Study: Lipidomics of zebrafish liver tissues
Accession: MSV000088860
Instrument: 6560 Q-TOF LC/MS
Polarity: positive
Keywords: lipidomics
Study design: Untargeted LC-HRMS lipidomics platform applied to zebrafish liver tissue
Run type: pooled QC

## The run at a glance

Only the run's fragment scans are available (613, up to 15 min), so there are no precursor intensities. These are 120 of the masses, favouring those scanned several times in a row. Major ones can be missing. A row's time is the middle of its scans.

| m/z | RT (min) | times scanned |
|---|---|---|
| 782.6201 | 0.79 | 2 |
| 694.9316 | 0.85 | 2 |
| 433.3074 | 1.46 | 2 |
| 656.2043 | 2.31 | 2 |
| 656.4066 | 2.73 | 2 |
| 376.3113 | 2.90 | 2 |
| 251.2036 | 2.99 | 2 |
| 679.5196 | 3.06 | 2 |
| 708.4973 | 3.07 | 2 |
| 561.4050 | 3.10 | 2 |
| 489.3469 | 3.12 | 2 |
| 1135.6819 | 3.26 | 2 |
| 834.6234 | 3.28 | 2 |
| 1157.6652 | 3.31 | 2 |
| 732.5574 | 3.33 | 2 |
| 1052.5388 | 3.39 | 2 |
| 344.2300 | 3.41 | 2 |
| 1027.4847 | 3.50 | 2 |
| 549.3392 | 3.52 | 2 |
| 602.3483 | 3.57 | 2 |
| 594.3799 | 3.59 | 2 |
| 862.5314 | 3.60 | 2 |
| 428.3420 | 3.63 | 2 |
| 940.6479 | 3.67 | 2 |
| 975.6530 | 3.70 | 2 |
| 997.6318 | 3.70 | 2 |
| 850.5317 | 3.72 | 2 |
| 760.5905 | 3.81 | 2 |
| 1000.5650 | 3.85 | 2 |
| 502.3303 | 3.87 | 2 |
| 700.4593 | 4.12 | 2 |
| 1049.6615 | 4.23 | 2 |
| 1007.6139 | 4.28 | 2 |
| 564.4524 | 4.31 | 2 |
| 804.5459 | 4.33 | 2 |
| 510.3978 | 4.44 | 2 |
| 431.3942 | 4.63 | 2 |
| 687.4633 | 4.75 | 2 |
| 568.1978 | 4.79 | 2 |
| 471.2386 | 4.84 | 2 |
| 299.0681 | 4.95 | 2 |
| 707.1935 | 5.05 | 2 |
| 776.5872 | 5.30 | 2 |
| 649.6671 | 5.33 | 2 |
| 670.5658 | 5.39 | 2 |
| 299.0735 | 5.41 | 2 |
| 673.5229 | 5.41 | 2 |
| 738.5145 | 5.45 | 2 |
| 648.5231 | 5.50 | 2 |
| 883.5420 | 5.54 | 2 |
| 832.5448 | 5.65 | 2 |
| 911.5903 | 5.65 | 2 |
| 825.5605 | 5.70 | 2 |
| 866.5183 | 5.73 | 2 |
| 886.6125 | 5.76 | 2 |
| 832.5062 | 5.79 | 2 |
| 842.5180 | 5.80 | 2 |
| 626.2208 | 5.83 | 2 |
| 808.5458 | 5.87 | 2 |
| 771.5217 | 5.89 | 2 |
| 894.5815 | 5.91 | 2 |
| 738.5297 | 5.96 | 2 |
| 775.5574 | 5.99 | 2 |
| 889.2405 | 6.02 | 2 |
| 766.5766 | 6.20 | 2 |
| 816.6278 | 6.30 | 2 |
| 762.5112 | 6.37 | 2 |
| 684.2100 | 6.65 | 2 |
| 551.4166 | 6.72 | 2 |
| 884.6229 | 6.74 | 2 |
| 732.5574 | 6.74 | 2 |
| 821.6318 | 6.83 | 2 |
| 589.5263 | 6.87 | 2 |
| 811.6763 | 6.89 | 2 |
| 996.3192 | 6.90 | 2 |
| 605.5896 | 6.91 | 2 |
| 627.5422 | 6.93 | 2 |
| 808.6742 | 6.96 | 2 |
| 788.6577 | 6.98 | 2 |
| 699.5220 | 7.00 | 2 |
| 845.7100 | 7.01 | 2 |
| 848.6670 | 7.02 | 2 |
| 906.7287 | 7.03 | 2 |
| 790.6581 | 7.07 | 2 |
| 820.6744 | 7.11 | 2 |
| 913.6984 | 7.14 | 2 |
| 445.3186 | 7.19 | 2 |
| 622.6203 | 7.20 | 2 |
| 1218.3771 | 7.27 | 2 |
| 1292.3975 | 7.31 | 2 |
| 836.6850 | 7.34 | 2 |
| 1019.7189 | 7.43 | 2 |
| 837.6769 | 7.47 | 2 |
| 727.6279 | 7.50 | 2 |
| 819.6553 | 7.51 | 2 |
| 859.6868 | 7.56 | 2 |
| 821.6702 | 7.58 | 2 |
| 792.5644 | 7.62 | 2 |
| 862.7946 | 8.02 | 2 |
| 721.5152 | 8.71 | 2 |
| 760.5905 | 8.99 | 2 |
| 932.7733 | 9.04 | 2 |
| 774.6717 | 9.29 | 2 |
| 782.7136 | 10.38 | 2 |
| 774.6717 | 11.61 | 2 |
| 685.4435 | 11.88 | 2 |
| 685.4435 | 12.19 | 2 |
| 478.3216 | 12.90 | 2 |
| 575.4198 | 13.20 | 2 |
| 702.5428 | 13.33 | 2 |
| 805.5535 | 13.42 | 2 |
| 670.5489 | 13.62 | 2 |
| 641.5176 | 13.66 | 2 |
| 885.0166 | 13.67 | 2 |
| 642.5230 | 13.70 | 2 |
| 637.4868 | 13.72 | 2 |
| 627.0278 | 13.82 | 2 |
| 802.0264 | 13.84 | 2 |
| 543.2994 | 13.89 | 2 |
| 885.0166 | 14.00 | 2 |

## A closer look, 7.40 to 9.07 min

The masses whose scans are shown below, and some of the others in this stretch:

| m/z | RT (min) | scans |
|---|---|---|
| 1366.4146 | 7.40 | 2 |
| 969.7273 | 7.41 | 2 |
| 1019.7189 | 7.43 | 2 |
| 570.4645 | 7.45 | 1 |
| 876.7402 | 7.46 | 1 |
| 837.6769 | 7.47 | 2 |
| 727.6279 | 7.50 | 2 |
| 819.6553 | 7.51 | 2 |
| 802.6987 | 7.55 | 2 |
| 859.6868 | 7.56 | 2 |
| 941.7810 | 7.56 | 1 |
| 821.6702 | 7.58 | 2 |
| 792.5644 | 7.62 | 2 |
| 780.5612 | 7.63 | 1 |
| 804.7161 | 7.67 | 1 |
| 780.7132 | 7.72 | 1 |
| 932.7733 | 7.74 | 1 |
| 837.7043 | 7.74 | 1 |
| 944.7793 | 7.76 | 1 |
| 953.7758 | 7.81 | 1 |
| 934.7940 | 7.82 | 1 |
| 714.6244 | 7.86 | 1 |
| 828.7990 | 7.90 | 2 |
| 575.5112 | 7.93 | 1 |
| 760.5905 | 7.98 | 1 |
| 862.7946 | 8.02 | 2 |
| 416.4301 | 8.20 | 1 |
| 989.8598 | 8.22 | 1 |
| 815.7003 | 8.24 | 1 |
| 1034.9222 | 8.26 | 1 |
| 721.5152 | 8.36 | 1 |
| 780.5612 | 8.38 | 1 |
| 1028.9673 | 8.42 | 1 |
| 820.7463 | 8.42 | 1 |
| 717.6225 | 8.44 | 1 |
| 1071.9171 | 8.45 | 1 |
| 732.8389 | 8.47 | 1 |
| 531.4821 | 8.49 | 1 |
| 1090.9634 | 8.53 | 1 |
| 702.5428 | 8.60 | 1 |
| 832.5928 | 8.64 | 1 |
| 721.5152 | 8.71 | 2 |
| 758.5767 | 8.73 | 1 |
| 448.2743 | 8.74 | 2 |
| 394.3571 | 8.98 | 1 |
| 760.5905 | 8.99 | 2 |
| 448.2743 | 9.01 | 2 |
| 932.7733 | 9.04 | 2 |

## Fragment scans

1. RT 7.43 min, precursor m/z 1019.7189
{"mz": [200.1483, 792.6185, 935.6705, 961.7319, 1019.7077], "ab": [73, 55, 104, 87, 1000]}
Ion formula probably C67H96NaO6+. This ion alone may not settle the call.

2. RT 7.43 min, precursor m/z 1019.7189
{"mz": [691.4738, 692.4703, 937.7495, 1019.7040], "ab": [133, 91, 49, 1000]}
Ion formula probably C67H96NaO6+. This ion alone may not settle the call.

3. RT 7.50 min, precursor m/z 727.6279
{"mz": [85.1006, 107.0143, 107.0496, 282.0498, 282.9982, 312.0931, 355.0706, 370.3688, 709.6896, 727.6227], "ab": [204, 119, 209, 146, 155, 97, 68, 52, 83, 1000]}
Ion formula probably C45H84NaO5+. This ion alone may not settle the call.

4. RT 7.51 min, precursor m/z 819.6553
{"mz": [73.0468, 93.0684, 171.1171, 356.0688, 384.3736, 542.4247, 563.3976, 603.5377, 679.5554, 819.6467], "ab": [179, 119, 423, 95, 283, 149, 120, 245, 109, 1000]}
Ion formula probably C51H88NaO6+.

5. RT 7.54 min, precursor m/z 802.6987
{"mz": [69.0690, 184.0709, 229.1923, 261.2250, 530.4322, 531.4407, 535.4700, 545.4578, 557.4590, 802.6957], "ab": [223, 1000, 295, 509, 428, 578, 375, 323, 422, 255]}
[M+NH4]+ of TG 47:4, C50H88O6 (rule-based lipid annotation).

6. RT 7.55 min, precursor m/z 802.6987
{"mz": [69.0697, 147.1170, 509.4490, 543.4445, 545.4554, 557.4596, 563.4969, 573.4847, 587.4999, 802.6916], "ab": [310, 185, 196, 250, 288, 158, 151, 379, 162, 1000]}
Lipid: TG 47:4 (C50H88O6, [M+NH4]+). Only the total of carbons and double bonds is known.

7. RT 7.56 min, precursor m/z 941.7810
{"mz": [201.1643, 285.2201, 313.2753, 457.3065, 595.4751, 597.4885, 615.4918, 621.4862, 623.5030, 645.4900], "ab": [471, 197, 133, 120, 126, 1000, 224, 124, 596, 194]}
No formula scored well. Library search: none.

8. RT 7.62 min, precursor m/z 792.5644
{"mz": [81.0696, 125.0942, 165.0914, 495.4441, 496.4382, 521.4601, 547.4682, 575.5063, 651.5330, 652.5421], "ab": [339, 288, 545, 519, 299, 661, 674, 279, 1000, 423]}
[M+H]+ of PE 40:6, C45H78NO8P (rule-based lipid annotation).

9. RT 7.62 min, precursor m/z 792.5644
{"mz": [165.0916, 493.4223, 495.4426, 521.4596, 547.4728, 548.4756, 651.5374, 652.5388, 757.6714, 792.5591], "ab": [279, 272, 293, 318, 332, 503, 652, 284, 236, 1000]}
PE 40:6, C45H78NO8P, [M+H]+; phosphatidylethanolamine by its class-specific fragments. Sum composition; the individual chains are not resolved.

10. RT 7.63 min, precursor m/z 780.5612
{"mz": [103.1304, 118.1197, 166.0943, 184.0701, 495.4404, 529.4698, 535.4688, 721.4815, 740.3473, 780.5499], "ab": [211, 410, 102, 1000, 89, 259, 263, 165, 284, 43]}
Losses from the precursor: C3H9N to 721.4815. Ion formula probably C44H79NO8P+.

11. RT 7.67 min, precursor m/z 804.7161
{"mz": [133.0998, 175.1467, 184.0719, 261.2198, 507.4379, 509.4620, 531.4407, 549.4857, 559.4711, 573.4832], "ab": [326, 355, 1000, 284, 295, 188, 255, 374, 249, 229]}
Level 3: TG 47:3 | C50H90O6 | [M+NH4]+. Only the total of carbons and double bonds is known.

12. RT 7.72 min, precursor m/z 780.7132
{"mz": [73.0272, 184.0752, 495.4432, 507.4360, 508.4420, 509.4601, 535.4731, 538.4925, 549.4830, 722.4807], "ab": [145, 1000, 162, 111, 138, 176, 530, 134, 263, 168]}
The ion is best explained as C48H94NO6+.

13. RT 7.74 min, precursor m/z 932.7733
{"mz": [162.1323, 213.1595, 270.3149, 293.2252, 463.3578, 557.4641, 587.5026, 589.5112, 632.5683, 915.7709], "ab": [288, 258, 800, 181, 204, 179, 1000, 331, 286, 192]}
Ion formula probably C60H102NO6+.

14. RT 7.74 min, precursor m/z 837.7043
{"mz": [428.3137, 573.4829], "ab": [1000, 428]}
Ion formula probably C52H94NaO6+.

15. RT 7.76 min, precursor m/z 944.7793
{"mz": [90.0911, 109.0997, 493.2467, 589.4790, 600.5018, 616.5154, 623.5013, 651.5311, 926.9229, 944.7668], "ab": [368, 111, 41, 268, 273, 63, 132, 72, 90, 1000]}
Ion formula probably C61H102NO6+. Class: Glycerolipids.

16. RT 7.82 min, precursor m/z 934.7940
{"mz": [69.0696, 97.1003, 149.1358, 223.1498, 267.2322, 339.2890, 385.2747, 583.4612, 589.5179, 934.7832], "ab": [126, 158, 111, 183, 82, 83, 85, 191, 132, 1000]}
Ion formula probably C60H104NO6+. Class: Glycerolipids.

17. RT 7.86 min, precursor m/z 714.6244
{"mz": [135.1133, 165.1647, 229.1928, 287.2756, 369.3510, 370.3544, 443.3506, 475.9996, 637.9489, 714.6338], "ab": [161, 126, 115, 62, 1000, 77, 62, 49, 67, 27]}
cholesteryl ester; CE 22:6; C49H76O2; [M+NH4]+.

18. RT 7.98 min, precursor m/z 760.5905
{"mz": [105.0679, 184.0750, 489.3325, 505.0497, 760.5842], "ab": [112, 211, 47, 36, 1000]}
C42H83NO8P+; most likely C42H82NO8P as [M+H]+. No structure assigned. Class: Glycerophospholipids.

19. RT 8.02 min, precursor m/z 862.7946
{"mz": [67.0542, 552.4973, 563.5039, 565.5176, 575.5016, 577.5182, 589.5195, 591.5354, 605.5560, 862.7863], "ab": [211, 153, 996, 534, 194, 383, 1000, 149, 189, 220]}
triacylglycerol; TG 51:2; C54H100O6; [M+NH4]+.

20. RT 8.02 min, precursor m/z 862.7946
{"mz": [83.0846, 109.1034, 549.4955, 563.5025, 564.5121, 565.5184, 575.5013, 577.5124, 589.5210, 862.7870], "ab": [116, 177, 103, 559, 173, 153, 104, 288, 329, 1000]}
Level 3: TG 51:2 | C54H100O6 | [M+NH4]+.

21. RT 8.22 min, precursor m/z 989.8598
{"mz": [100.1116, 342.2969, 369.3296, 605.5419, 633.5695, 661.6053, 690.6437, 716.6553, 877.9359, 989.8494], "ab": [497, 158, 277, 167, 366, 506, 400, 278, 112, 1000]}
Ion formula probably C65H113O6+.

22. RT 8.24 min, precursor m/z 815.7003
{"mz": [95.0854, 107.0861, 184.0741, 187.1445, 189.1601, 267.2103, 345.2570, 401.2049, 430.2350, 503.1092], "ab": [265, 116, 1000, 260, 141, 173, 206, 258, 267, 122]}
Small ions: 107.0861 C8H11+, 95.0854 C7H11+. No formula scored well. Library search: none.

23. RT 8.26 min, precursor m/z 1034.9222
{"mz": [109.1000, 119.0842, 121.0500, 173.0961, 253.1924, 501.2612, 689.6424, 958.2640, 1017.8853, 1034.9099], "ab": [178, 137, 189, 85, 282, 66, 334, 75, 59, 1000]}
Losses from the precursor: NH3 to 1017.8853. Ion formula probably C67H120NO6+.

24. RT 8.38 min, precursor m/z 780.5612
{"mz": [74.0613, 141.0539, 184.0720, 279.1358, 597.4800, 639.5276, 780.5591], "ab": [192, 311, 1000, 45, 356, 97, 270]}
phosphatidylcholine; PC 36:5; C44H78NO8P; [M+H]+.

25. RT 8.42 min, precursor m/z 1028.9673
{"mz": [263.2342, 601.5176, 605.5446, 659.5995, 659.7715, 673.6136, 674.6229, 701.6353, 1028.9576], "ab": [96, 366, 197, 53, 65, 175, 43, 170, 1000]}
Ion formula probably C66H126NO6+. Class: Glycerolipids.

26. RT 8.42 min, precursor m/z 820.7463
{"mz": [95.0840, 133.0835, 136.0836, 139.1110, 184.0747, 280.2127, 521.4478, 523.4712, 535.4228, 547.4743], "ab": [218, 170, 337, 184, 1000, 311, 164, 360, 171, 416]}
Formula only (level 4): ion C51H98NO6+; adduct uncertain.

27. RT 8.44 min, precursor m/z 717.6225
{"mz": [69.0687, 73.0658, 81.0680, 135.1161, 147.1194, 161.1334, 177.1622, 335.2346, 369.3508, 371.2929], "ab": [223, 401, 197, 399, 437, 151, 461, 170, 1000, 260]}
Small ions: 161.1334 C12H17+, 135.1161 C10H15+, 73.0658 C4H9O+. No formula scored well. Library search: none.

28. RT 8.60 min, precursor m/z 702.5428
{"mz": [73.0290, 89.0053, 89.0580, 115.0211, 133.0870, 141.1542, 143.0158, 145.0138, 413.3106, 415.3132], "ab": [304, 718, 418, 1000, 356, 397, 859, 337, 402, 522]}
Ion formula probably C35H76NO12+. This spectrum alone may not be enough to confirm it. Much of the strong signal is not assigned to this ion.

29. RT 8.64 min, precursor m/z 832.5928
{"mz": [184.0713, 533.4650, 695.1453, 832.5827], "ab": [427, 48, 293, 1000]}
Ion formula probably C48H83NO8P+. This scan alone may not settle the call.

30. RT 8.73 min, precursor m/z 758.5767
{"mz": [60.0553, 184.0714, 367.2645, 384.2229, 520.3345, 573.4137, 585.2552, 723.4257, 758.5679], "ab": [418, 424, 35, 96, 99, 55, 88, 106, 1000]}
PC 34:2, C42H80NO8P, [M+H]+; phosphatidylcholine by its class-specific fragments.

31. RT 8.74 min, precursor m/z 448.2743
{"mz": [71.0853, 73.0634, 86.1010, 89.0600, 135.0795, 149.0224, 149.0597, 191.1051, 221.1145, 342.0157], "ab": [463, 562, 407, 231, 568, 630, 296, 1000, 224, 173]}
Small ions: 89.0600 C4H9O2+, 71.0853 C5H11+. No formula scored well. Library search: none.

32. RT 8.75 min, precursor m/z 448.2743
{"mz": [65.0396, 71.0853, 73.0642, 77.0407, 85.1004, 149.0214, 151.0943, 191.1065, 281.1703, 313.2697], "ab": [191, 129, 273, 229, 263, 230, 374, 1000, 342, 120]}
Small ions: 85.1004 C6H13+, 71.0853 C5H11+, 65.0396 C5H5+. No formula scored well. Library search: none.

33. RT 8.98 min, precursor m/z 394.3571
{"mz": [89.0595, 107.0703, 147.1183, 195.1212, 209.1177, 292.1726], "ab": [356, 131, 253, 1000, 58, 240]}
Ion formula probably C21H48NO5+.
Structure candidates for C21H44O5 [M+NH4]+, most likely first:
  2-[2-[2-(2-tridecoxyethoxy)ethoxy]ethoxy]ethanol, CCCCCCCCCCCCCOCCOCCOCCOCCO: 0.42
  something else: 0.58

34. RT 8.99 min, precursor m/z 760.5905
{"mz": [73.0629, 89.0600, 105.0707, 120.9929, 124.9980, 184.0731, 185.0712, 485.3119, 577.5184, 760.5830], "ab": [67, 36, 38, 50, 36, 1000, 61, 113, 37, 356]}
phosphatidylcholine; PC 34:1; C42H82NO8P; [M+H]+.

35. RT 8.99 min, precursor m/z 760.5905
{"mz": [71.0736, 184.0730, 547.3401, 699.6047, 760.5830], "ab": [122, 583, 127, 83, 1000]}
C42H83NO8P+; most likely C42H82NO8P as [M+H]+. No structure assigned. Class: Glycerophospholipids.

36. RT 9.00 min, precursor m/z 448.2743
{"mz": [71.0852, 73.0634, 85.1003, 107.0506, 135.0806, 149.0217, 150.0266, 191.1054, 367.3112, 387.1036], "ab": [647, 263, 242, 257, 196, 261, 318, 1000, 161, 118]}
Small ions: 85.1003 C6H13+, 71.0852 C5H11+. No formula scored well. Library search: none.

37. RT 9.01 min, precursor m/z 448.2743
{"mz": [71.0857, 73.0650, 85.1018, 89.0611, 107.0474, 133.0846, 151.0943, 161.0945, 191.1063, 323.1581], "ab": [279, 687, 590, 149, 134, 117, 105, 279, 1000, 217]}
Small ions: 85.1018 C6H13+, 73.0650 C4H9O+, 71.0857 C5H11+. No formula scored well. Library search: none.

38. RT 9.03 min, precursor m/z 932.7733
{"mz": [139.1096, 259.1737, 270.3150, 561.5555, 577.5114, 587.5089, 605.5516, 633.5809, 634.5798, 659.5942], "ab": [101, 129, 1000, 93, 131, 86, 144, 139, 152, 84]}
Ion formula probably C60H102NO6+.

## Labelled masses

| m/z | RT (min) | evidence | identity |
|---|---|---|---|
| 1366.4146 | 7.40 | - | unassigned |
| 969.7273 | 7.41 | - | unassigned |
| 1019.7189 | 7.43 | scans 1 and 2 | tentatively C67H96NaO6+ |
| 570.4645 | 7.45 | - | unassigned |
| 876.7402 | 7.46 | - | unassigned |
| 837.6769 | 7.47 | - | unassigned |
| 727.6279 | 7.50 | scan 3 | tentatively C45H84NaO5+ |
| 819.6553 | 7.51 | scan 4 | tentatively C51H88NaO6+ |
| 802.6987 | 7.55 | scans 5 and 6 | TG 47:4, C50H88O6 [M+NH4]+ |
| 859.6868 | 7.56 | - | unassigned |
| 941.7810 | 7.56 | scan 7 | unassigned |
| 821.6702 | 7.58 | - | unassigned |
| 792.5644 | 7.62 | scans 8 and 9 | PE 40:6, C45H78NO8P [M+H]+ |
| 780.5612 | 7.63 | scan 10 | tentatively C44H79NO8P+ |
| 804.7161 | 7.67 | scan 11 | TG 47:3, C50H90O6 [M+NH4]+ |
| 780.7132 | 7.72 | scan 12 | C48H94NO6+ |
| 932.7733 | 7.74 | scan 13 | tentatively C60H102NO6+ |
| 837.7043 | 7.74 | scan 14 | tentatively C52H94NaO6+ |
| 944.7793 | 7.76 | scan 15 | tentatively C61H102NO6+ |
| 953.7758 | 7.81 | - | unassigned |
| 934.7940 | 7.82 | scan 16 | tentatively C60H104NO6+ |
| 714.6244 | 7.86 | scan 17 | CE 22:6, C49H76O2 [M+NH4]+ |
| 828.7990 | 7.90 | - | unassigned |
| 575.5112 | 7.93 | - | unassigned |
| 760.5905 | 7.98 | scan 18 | probably C42H82NO8P [M+H]+ |
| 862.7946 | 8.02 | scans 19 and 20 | TG 51:2, C54H100O6 [M+NH4]+ |
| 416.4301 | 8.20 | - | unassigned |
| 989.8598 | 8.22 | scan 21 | tentatively C65H113O6+ |
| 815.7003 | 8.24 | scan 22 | unassigned |
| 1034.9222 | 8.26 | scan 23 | tentatively C67H120NO6+ |
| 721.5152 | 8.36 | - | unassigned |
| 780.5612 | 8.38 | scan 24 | PC 36:5, C44H78NO8P [M+H]+ |
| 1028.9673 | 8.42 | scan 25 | tentatively C66H126NO6+ |
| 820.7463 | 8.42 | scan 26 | C51H98NO6+ |
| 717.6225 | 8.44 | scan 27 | unassigned |
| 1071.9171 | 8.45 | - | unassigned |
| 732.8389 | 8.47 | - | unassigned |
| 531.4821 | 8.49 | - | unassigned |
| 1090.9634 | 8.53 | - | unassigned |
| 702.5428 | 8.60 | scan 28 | tentatively C35H76NO12+ (the spectrum may be mixed) |
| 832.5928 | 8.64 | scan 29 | tentatively C48H83NO8P+ |
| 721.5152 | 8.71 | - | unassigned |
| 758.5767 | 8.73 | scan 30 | PC 34:2, C42H80NO8P [M+H]+ |
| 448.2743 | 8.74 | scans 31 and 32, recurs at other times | unassigned (perhaps background, or a peak's tail) |
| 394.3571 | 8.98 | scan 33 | tentatively C21H48NO5+ |
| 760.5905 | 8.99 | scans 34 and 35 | PC 34:1, C42H82NO8P [M+H]+ |
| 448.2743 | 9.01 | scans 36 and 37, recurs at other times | unassigned (perhaps background, or a peak's tail) |
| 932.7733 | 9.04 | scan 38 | tentatively C60H102NO6+ |